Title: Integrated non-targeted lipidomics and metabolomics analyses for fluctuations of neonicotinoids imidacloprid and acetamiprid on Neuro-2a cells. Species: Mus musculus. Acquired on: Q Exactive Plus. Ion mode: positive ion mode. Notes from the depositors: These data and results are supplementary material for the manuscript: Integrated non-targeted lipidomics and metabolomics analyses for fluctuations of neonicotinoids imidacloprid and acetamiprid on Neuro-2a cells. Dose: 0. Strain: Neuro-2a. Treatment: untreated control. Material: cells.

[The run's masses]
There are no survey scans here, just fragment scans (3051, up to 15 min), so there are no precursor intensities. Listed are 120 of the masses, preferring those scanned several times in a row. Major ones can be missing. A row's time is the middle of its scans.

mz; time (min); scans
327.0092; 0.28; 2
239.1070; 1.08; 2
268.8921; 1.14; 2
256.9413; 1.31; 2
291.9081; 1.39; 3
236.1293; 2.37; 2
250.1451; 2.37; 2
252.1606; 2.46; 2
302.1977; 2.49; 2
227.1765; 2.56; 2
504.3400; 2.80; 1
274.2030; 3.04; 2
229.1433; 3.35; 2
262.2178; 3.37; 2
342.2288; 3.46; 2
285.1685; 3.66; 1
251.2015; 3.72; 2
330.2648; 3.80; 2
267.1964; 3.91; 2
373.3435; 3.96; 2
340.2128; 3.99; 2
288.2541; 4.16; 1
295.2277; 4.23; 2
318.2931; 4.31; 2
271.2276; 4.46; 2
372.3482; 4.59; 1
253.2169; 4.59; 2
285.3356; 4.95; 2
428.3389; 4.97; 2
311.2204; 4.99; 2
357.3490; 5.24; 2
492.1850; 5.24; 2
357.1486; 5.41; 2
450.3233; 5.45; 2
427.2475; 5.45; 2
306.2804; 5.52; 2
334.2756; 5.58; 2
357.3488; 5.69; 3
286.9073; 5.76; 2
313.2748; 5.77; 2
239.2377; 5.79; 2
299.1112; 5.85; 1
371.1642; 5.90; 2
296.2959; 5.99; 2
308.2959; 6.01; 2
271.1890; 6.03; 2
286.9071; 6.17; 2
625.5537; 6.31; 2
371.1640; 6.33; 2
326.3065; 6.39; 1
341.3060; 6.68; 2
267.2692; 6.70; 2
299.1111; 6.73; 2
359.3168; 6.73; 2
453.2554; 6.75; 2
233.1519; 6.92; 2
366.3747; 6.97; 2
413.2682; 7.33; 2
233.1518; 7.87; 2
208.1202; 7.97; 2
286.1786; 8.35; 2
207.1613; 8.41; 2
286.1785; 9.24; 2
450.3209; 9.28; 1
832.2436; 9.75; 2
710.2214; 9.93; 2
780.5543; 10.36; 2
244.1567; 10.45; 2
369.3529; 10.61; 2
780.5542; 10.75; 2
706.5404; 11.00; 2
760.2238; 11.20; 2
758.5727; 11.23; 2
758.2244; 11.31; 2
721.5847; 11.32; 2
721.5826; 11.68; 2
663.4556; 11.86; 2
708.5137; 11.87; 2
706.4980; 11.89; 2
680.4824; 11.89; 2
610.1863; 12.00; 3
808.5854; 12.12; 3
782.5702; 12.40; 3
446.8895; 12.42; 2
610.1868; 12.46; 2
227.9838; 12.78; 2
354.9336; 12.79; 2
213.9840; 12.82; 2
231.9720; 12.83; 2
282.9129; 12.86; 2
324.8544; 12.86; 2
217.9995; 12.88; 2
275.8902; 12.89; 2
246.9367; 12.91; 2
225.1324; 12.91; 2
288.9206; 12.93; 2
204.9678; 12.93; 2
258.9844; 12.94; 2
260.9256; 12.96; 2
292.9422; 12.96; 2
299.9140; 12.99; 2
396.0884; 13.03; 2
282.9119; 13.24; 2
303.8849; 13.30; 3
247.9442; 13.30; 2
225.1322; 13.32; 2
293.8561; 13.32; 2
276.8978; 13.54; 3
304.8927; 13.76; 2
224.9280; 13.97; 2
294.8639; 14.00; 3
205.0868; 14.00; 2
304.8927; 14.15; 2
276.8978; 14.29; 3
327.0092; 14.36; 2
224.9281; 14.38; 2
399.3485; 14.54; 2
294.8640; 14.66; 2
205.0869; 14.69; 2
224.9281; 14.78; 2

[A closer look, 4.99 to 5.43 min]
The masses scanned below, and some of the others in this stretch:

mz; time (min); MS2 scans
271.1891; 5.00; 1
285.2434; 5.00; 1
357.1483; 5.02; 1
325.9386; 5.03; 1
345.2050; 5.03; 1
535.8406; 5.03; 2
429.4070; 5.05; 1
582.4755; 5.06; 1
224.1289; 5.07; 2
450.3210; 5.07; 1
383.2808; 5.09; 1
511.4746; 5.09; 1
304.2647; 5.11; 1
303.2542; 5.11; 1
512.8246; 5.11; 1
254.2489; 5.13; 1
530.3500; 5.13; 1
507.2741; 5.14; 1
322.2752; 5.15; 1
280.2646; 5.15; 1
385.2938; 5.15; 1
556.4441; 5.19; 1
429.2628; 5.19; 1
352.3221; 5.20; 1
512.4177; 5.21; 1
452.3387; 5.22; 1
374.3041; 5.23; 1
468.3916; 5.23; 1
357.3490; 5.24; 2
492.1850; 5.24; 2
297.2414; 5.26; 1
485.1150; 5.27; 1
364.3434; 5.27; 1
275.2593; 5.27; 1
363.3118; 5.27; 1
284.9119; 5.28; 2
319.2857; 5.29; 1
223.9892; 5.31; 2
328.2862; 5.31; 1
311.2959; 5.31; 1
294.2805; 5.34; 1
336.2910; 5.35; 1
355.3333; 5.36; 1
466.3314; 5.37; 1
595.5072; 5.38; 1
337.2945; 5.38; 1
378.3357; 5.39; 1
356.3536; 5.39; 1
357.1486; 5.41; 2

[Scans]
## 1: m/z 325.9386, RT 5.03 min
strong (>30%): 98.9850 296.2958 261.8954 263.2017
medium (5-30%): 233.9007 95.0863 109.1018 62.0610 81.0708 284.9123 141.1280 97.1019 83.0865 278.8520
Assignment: Reads as inorganic or metal-containing ion. This scan alone may not settle the call.

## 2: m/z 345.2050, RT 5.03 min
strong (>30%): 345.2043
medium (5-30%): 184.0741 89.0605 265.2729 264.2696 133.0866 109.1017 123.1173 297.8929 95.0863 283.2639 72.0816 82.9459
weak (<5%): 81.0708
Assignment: Small ions: 133.0866 C6H13O3+, 123.1173 C9H15+, 109.1017 C8H13+, 95.0863 C7H11+, 89.0605 C4H9O2+, 81.0708 C6H9+, 72.0816 C4H10N+. No formula scored well. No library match.

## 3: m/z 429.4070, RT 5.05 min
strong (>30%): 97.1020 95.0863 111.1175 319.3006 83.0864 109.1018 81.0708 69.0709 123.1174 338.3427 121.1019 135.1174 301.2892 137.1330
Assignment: Small ions: 137.1330 C10H17+, 135.1174 C10H15+, 123.1174 C9H15+, 121.1019 C9H13+, 111.1175 C8H15+, 109.1018 C8H13+, 97.1020 C7H13+, 95.0863 C7H11+, 83.0864 C6H11+, 81.0708 C6H9+, 69.0709 C5H9+. Candidate ion formulas, none certain: C25H53N2O3+, score 0.50. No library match.

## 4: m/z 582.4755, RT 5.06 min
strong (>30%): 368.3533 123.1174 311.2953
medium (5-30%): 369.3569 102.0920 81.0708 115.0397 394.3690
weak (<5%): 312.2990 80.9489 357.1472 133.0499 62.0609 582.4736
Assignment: Ion formula C34H64NO6+; adduct and structure open.
Peak formulas, by exact mass:
  582.4736 = C34H64NO6+ precursor
  394.3690 = C25H48NO2+
  368.3533 = C23H46NO2+
  311.2953 = C20H39O2+
  123.1174 = C9H15+
  115.0397 = C5H7O3+
  102.0920 = C5H12NO+
  81.0708 = C6H9+

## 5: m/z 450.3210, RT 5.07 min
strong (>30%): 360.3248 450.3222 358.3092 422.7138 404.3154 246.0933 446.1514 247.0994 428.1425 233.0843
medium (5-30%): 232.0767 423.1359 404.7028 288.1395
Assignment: Ion formula C24H45NNaO5+; adduct and structure open. Another ion of the same compound would help confirm this.

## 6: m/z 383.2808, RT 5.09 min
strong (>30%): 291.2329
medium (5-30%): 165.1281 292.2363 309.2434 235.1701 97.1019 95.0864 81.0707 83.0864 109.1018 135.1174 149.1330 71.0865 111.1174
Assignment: Likely formula C22H38O5 ([M+H]+, ion C22H39O5+). Likely class: Fatty Acyls.
Peak formulas, by exact mass:
  309.2434 = C19H33O3+ (loss of C3H6O2)
  291.2329 = C19H31O2+ (loss of C3H8O3)
  235.1701 = C15H23O2+
  165.1281 = C11H17O+
  149.1330 = C11H17+
  135.1174 = C10H15+
  111.1174 = C8H15+
  109.1018 = C8H13+
  97.1019 = C7H13+
  95.0864 = C7H11+
  83.0864 = C6H11+
  81.0707 = C6H9+
  71.0865 = C5H11+
Ranked candidates for C22H38O5 [M+H]+:
  CCCCCc1cc(C)c(CCCCCCCCC(=O)OCC(O)CO)o1 (in silico) 8%
  CCCCc1oc(CCCCCCCCC(=O)OCC(O)CO)c(C)c1C (in silico) 4%
  other 88%

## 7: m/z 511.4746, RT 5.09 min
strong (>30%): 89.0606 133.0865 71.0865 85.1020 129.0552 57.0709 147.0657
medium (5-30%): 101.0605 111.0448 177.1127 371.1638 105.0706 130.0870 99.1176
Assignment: Ion formula C32H63O4+; adduct and structure open. Likely class: Fatty Acyls. This scan alone may not settle the call.
Peak formulas, by exact mass:
  147.0657 = C6H11O4+
  129.0552 = C6H9O3+
  111.0448 = C6H7O2+
  105.0706 = C8H9+
  101.0605 = C5H9O2+
  99.1176 = C7H15+
  85.1020 = C6H13+
  71.0865 = C5H11+
  57.0709 = C4H9+

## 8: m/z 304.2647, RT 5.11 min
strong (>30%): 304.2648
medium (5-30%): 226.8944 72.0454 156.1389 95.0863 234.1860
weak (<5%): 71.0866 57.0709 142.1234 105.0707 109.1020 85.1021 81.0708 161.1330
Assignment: Tentative composition C20H34NO+.
Peak formulas, by exact mass:
  304.2648 = C20H34NO+ precursor
  234.1860 = C15H24NO+ (loss of C5H10)
  161.1330 = C12H17+
  156.1389 = C9H18NO+
  142.1234 = C8H16NO+
  109.1020 = C8H13+
  105.0707 = C8H9+
  95.0863 = C7H11+
  85.1021 = C6H13+
  81.0708 = C6H9+
  72.0454 = C3H6NO+
  71.0866 = C5H11+
  57.0709 = C4H9+

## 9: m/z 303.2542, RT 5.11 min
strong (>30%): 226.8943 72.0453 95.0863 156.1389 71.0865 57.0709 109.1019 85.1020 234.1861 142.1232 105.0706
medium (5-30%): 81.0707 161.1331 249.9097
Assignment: Ion formula C17H35O4+; adduct and structure open.
Peak formulas, by exact mass:
  161.1331 = C12H17+
  109.1019 = C8H13+
  105.0706 = C8H9+
  95.0863 = C7H11+
  85.1020 = C6H13+
  81.0707 = C6H9+
  71.0865 = C5H11+
  57.0709 = C4H9+

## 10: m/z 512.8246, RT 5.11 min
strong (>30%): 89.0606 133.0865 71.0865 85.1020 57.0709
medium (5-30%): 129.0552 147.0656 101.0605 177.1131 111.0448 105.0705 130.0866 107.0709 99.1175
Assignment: Small ions: 133.0865 C6H13O3+, 129.0552 C6H9O3+, 111.0448 C6H7O2+, 107.0709 C4H11O3+, 105.0705 C8H9+, 101.0605 C5H9O2+, 99.1175 C7H15+, 89.0606 C4H9O2+, 85.1020 C6H13+, 71.0865 C5H11+. No formula scored well. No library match.

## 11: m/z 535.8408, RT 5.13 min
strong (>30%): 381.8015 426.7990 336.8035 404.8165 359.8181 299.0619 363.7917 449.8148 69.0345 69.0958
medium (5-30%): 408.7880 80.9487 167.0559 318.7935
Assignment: Reads as inorganic or metal-containing ion.

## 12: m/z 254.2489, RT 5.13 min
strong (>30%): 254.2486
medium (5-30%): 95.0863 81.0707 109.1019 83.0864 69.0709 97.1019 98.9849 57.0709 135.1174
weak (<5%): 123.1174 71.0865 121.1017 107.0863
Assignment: Ion formula C16H32NO+; adduct and structure open.
Peak formulas, by exact mass:
  254.2486 = C16H32NO+ precursor
  135.1174 = C10H15+
  123.1174 = C9H15+
  121.1017 = C9H13+
  109.1019 = C8H13+
  107.0863 = C8H11+
  97.1019 = C7H13+
  95.0863 = C7H11+
  83.0864 = C6H11+
  81.0707 = C6H9+
  71.0865 = C5H11+
  69.0709 = C5H9+
  57.0709 = C4H9+

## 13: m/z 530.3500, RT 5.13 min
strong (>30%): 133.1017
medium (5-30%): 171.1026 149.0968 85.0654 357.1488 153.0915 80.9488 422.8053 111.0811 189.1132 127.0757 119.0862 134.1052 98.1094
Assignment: Tentative composition C31H48NO6+.
Peak formulas, by exact mass:
  189.1132 = C9H17O4+
  171.1026 = C9H15O3+
  153.0915 = C9H13O2+
  149.0968 = C10H13O+
  133.1017 = C10H13+
  127.0757 = C7H11O2+
  119.0862 = C9H11+
  111.0811 = C7H11O+
  85.0654 = C5H9O+

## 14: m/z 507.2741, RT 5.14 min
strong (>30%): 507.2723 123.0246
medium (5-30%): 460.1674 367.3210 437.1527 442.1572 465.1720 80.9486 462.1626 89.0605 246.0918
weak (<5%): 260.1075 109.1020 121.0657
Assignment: Small ions: 121.0657 C8H9O+, 109.1020 C8H13+, 89.0605 C4H9O2+. No formula scored well. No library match.

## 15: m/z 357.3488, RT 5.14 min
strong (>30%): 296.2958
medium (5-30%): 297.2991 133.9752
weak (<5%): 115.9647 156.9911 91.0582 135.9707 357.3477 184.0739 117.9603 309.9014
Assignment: Tentative composition C21H45N2O2+.
Peak formulas, by exact mass:
  357.3477 = C21H45N2O2+ precursor
  296.2958 = C19H38NO+ (loss of C2H7NO)
Ranked candidates for C21H44N2O2 [M+H]+:
  3-(hexadecanoylamino)-N,N-dimethylpropan-1-amine oxide, CCCCCCCCCCCCCCCC(=O)NCCC[N+](C)(C)[O-] 43%
  other 57%

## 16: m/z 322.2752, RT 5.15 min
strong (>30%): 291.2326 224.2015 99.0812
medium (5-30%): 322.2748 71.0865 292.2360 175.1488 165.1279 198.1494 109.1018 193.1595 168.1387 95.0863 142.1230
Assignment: Likely formula C20H35NO2 ([M+H]+, ion C20H36NO2+).
Peak formulas, by exact mass:
  322.2748 = C20H36NO2+ precursor
  291.2326 = C19H31O2+ (loss of CH5N)
  224.2015 = C14H26NO+ (loss of C6H10O)
  198.1494 = C11H20NO2+
  193.1595 = C13H21O+
  175.1488 = C13H19+
  168.1387 = C10H18NO+
  165.1279 = C11H17O+
  142.1230 = C8H16NO+
  109.1018 = C8H13+
  99.0812 = C6H11O+
  95.0863 = C7H11+
  71.0865 = C5H11+
Ranked candidates for C20H35NO2 [M+H]+:
  CCCCCc1cc(C)c(CCCCCCCCC(=O)NC)o1 (in silico) 10%
  other 90%

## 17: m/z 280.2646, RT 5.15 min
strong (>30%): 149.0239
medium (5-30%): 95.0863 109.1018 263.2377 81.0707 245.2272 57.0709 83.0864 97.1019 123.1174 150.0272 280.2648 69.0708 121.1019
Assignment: Ion formula C18H34NO+; adduct and structure open.
Peak formulas, by exact mass:
  280.2648 = C18H34NO+ precursor
  263.2377 = C18H31O+ (loss of NH3)
  245.2272 = C18H29+ (loss of H2O + NH3)
  123.1174 = C9H15+
  121.1019 = C9H13+
  109.1018 = C8H13+
  97.1019 = C7H13+
  95.0863 = C7H11+
  83.0864 = C6H11+
  81.0707 = C6H9+
  69.0708 = C5H9+
  57.0709 = C4H9+

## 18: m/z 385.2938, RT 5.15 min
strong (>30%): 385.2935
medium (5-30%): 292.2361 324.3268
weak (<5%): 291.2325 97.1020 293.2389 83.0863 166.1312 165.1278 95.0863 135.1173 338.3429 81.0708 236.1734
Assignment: Tentative composition C20H42NaO5+. Another ion of the same compound would help confirm this.

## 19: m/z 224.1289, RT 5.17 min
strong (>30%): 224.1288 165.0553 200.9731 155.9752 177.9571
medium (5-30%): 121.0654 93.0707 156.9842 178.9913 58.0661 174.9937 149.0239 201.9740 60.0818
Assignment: Tentative composition C12H18NO3+.

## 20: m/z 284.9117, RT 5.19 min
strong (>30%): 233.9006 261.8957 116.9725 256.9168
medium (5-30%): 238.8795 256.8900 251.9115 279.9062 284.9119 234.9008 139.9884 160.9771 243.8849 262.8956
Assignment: Reads as inorganic or metal-containing ion.

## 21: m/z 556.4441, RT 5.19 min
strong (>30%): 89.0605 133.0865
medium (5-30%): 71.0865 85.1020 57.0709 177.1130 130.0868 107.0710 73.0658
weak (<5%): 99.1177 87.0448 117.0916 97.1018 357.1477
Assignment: Likely Octaethylene glycol monododecyl ether, CCCCCCCCCCCCOCCOCCOCCOCCOCCOCCOCCOCCO or a close isomer (C28H58O9, [M+NH4]+).
Peak formulas, by exact mass:
  177.1130 = C8H17O4+
  133.0865 = C6H13O3+
  117.0916 = C6H13O2+
  107.0710 = C4H11O3+
  99.1177 = C7H15+
  89.0605 = C4H9O2+
  87.0448 = C4H7O2+
  85.1020 = C6H13+
  73.0658 = C4H9O+
  71.0865 = C5H11+
  57.0709 = C4H9+

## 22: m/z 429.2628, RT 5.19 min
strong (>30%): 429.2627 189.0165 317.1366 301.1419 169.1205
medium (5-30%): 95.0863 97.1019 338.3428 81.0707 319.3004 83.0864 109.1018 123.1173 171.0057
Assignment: Tentative composition C24H38NaO5+.
Peak formulas, by exact mass:
  429.2627 = C24H38NaO5+ precursor
  301.1419 = C16H22NaO4+
  189.0165 = C8H6NaO4+
  169.1205 = C8H18NaO2+
  123.1173 = C9H15+
  109.1018 = C8H13+
  97.1019 = C7H13+
  95.0863 = C7H11+
  83.0864 = C6H11+
  81.0707 = C6H9+

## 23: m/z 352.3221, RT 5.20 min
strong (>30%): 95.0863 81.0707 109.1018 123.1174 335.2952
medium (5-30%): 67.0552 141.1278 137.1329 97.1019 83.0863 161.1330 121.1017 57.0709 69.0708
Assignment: A weak lead: FA 22:3, C22H38O2, [M+NH4]+.
Peak formulas, by exact mass:
  161.1330 = C12H17+
  141.1278 = C9H17O+
  137.1329 = C10H17+
  123.1174 = C9H15+
  121.1017 = C9H13+
  109.1018 = C8H13+
  97.1019 = C7H13+
  95.0863 = C7H11+
  83.0863 = C6H11+
  81.0707 = C6H9+
  69.0708 = C5H9+
  67.0552 = C5H7+
  57.0709 = C4H9+

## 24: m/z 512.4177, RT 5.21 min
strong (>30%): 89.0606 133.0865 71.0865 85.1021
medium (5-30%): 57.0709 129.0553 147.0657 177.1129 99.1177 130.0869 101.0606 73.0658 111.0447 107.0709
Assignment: [M+NH4]+ of C26H54O8; a weak lead is Dodecylheptaglycol, CCCCCCCCCCCCOCCOCCOCCOCCOCCOCCOCCO or something close to it.
Peak formulas, by exact mass:
  177.1129 = C8H17O4+
  147.0657 = C6H11O4+
  133.0865 = C6H13O3+
  129.0553 = C6H9O3+
  111.0447 = C6H7O2+
  107.0709 = C4H11O3+
  101.0606 = C5H9O2+
  99.1177 = C7H15+
  89.0606 = C4H9O2+
  85.1021 = C6H13+
  73.0658 = C4H9O+
  71.0865 = C5H11+
  57.0709 = C4H9+

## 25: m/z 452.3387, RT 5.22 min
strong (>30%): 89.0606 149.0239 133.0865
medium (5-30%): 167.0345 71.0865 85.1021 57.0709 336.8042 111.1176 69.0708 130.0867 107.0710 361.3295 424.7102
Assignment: Tentative composition C26H46NO5+. The call may need more than this one scan.
Peak formulas, by exact mass:
  167.0345 = C8H7O4+
  149.0239 = C8H5O3+
  111.1176 = C8H15+
  107.0710 = C4H11O3+
  85.1021 = C6H13+
  71.0865 = C5H11+
  69.0708 = C5H9+
  57.0709 = C4H9+

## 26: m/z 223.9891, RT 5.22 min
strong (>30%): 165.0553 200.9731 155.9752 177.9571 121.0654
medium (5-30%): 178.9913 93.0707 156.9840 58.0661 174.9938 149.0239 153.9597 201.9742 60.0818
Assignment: No formula scored well. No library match.

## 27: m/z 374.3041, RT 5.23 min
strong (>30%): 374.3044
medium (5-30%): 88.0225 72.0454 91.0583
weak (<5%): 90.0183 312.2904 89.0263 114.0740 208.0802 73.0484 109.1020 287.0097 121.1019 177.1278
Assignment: Ion formula C22H41NNaO2+; adduct and structure open. Another ion of the same compound would help confirm this.

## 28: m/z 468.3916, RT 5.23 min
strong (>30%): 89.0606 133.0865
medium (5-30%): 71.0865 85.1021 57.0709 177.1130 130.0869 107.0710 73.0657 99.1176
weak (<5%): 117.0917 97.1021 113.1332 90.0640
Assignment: [M+NH4]+ of C24H50O7; a weak lead is Hexaethylene glycol monododecyl ether, CCCCCCCCCCCCOCCOCCOCCOCCOCCOCCO or something close to it.
Peak formulas, by exact mass:
  107.0710 = C4H11O3+
  99.1176 = C7H15+
  85.1021 = C6H13+
  73.0657 = C4H9O+
  71.0865 = C5H11+
  57.0709 = C4H9+

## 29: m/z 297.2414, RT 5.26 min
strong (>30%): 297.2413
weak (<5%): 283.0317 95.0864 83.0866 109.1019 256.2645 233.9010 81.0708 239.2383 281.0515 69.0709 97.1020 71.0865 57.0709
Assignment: Ion formula C16H34NaO3+; adduct and structure open. Likely class: Organooxygen compounds. Another ion of the same compound would help confirm this.
Peak formulas, by exact mass:
  297.2413 = C16H34NaO3+ precursor
  239.2383 = C16H31O+
  109.1019 = C8H13+
  97.1020 = C7H13+
  95.0864 = C7H11+
  83.0866 = C6H11+
  81.0708 = C6H9+
  71.0865 = C5H11+
  69.0709 = C5H9+
  57.0709 = C4H9+

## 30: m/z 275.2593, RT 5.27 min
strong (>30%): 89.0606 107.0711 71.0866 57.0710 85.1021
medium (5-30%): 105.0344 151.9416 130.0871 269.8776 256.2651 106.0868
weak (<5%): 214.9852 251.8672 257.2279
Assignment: Likely 2-(2-dodecoxyethoxy)ethanol, CCCCCCCCCCCCOCCOCCO or a close isomer (C16H34O3, [M+H]+).
Peak formulas, by exact mass:
  107.0711 = C4H11O3+
  85.1021 = C6H13+
  71.0866 = C5H11+
  57.0710 = C4H9+

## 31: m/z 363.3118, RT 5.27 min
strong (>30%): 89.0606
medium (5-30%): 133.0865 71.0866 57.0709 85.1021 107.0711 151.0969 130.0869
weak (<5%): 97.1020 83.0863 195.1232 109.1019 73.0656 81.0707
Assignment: Formula C20H42O5, ion [M+H]+. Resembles 3,6,9,12-Tetraoxatetracosan-1-ol (CCCCCCCCCCCCOCCOCCOCCOCCO) but not peak for peak; possibly an isomer. Chain, branch and double-bond positions are not determined.
Peak formulas, by exact mass:
  195.1232 = C8H19O5+
  151.0969 = C6H15O4+
  107.0711 = C4H11O3+
  97.1020 = C7H13+
  85.1021 = C6H13+
  83.0863 = C6H11+
  73.0656 = C4H9O+
  71.0866 = C5H11+
  57.0709 = C4H9+

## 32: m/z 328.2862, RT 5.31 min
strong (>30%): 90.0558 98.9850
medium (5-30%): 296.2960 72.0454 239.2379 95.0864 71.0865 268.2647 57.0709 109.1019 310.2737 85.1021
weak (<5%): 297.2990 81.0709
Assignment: Likely formula C19H37NO3 ([M+H]+, ion C19H38NO3+).
Peak formulas, by exact mass:
  268.2647 = C17H34NO+ (loss of C2H4O2)
  239.2379 = C16H31O+ (loss of C3H7NO2)
  109.1019 = C8H13+
  95.0864 = C7H11+
  90.0558 = C3H8NO2+
  85.1021 = C6H13+
  81.0709 = C6H9+
  72.0454 = C3H6NO+
  71.0865 = C5H11+
  57.0709 = C4H9+
Ranked candidates for C19H37NO3 [M+H]+:
  Ala-C16:0, CCCCCCCCCCCCCCCC(=O)NC(C)C(=O)O 10%
  other 90%

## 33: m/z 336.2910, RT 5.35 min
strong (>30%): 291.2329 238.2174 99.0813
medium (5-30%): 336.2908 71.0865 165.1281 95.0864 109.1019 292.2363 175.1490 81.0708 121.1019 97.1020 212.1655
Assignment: Likely formula C21H37NO2 ([M+H]+, ion C21H38NO2+).
Peak formulas, by exact mass:
  336.2908 = C21H38NO2+ precursor
  291.2329 = C19H31O2+ (loss of C2H7N)
  238.2174 = C15H28NO+ (loss of C6H10O)
  212.1655 = C12H22NO2+
  175.1490 = C13H19+
  165.1281 = C11H17O+
  121.1019 = C9H13+
  109.1019 = C8H13+
  99.0813 = C6H11O+
  97.1020 = C7H13+
  95.0864 = C7H11+
  81.0708 = C6H9+
  71.0865 = C5H11+

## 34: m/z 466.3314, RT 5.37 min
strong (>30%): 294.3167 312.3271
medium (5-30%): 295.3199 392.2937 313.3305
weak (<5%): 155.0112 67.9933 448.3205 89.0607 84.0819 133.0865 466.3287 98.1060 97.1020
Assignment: Likely formula C23H48NO6P ([M+H]+, ion C23H49NO6P+).
Peak formulas, by exact mass:
  466.3287 = C23H49NO6P+ precursor
  448.3205 = C23H47NO5P+ (loss of H2O)
  392.2937 = C20H43NO4P+ (loss of C3H6O2)
  312.3271 = C20H42NO+
  294.3167 = C20H40N+
  155.0112 = C3H8O5P+
Ranked candidates for C23H48NO6P [M+H]+:
  CCCCCCCCC=CCCCCCCCCNCCOP(=O)(O)OCC(O)CO (in silico) 9%
  other 91%

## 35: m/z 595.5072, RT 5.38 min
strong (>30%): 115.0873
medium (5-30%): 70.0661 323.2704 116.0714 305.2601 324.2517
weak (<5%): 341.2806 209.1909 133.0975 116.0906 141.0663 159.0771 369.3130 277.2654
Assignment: Likely formula C35H66N2O5 ([M+H]+, ion C35H67N2O5+).
Peak formulas, by exact mass:
  323.2704 = C19H35N2O2+
  305.2601 = C19H33N2O+
  209.1909 = C14H25O+
  116.0714 = C5H10NO2+
  115.0873 = C5H11N2O+
  70.0661 = C4H8N+
Ranked candidates for C35H66N2O5 [M+H]+:
  CCCCCCC=CCCCCCCCC(=O)OC(CCCCCC)CCCCCCC(=O)NC(CCCN)C(=O)O 45%
  CCCCC=CCCCCCCCC(=O)OC(CCCCCCCC)CCCCCCC(=O)NC(CCCN)C(=O)O 7%
  other 48%

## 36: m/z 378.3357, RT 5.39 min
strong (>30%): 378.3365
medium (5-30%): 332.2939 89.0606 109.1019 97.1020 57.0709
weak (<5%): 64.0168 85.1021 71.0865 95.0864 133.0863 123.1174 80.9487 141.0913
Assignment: Ion formula C22H45NNaO2+; adduct and structure open. Another ion of the same compound would help confirm this.
Peak formulas, by exact mass:
  378.3365 = C22H45NNaO2+ precursor
  332.2939 = C20H39NNaO+ (loss of C2H6O)
  141.0913 = C8H13O2+
  123.1174 = C9H15+
  109.1019 = C8H13+
  97.1020 = C7H13+
  95.0864 = C7H11+
  85.1021 = C6H13+
  71.0865 = C5H11+
  64.0168 = C2H3NNa+
  57.0709 = C4H9+

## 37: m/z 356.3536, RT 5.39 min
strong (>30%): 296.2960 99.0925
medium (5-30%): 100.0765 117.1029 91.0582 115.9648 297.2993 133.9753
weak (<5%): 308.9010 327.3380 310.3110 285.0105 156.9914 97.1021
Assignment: Ion formula C22H46NO2+; adduct and structure open.
Peak formulas, by exact mass:
  296.2960 = C19H38NO+ (loss of C3H8O)
  100.0765 = C5H10NO+

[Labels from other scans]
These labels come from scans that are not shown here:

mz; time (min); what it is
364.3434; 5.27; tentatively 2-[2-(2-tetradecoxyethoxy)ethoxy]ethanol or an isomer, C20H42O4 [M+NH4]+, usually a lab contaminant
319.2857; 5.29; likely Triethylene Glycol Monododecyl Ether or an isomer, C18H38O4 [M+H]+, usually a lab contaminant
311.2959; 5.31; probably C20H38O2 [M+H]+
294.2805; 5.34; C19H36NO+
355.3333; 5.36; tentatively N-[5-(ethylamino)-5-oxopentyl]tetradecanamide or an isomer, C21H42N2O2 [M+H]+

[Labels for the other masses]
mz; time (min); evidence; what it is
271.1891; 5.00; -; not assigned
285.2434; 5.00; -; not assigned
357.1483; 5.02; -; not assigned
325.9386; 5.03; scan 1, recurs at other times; probably an inorganic or metal-containing ion (perhaps background, or a peak's tail)
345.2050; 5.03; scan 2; not assigned
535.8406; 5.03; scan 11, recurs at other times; probably an inorganic or metal-containing ion (perhaps background, or a peak's tail)
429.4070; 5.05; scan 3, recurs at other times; not assigned (perhaps background, or a peak's tail)
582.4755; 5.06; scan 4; C34H64NO6+
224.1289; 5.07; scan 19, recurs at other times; tentatively C12H18NO3+ (perhaps background, or a peak's tail)
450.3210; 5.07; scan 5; probably C24H45NNaO5+
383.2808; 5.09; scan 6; probably C22H38O5 [M+H]+
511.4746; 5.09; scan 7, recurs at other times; probably C32H63O4+ (perhaps background, or a peak's tail)
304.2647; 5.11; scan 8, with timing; probably [M+H-H2O]+ of the molecule that gives 322.2752 (C20H35NO2)
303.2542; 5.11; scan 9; C17H35O4+
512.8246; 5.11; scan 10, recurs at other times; not assigned (perhaps background, or a peak's tail)
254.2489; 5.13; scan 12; C16H32NO+
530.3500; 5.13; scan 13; tentatively C31H48NO6+
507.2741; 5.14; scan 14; not assigned
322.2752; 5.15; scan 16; probably C20H35NO2 [M+H]+
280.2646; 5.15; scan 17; C18H34NO+
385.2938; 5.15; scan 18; tentatively C20H42NaO5+
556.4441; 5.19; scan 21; likely Octaethylene glycol monododecyl ether or an isomer, C28H58O9 [M+NH4]+, usually a lab contaminant
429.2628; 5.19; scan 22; tentatively C24H38NaO5+
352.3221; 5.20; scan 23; tentatively FA 22:3, C22H38O2 [M+NH4]+
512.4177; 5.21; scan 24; tentatively Dodecylheptaglycol or an isomer, C26H54O8 [M+NH4]+, usually a lab contaminant
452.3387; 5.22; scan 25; tentatively C26H46NO5+
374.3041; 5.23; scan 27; probably C22H41NNaO2+
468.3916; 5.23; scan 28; tentatively Hexaethylene glycol monododecyl ether or an isomer, C24H50O7 [M+NH4]+, usually a lab contaminant
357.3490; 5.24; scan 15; tentatively C21H45N2O2+
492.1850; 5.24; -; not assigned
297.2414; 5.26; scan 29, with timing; probably [M+Na]+ of the molecule that gives 275.2593 (likely 2-(2-dodecoxyethoxy)ethanol or an isomer), usually a lab contaminant
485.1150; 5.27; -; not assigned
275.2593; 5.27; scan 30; likely 2-(2-dodecoxyethoxy)ethanol or an isomer, C16H34O3 [M+H]+, usually a lab contaminant
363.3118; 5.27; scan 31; tentatively 3,6,9,12-Tetraoxatetracosan-1-ol or an isomer, C20H42O5 [M+H]+, usually a lab contaminant
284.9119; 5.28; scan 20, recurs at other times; probably an inorganic or metal-containing ion (perhaps background, or a peak's tail)
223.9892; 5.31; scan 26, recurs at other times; not assigned (perhaps background, or a peak's tail)
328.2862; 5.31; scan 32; probably C19H37NO3 [M+H]+
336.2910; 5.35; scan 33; probably C21H37NO2 [M+H]+
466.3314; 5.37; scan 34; probably C23H48NO6P [M+H]+
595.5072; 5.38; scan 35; probably C35H66N2O5 [M+H]+
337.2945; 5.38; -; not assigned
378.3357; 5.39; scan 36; probably C22H45NNaO2+
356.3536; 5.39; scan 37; C22H46NO2+
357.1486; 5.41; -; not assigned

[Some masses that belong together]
- At 5.15 min, 2 masses probably come from one molecule, C20H35NO2: 322.2752 [M+H]+ and 304.2647 [M+H-H2O]+.
- At 5.27 min, 2 masses probably come from one molecule, likely 2-(2-dodecoxyethoxy)ethanol or an isomer (C16H34O3), usually a lab contaminant: 275.2593 [M+H]+ and 297.2414 [M+Na]+.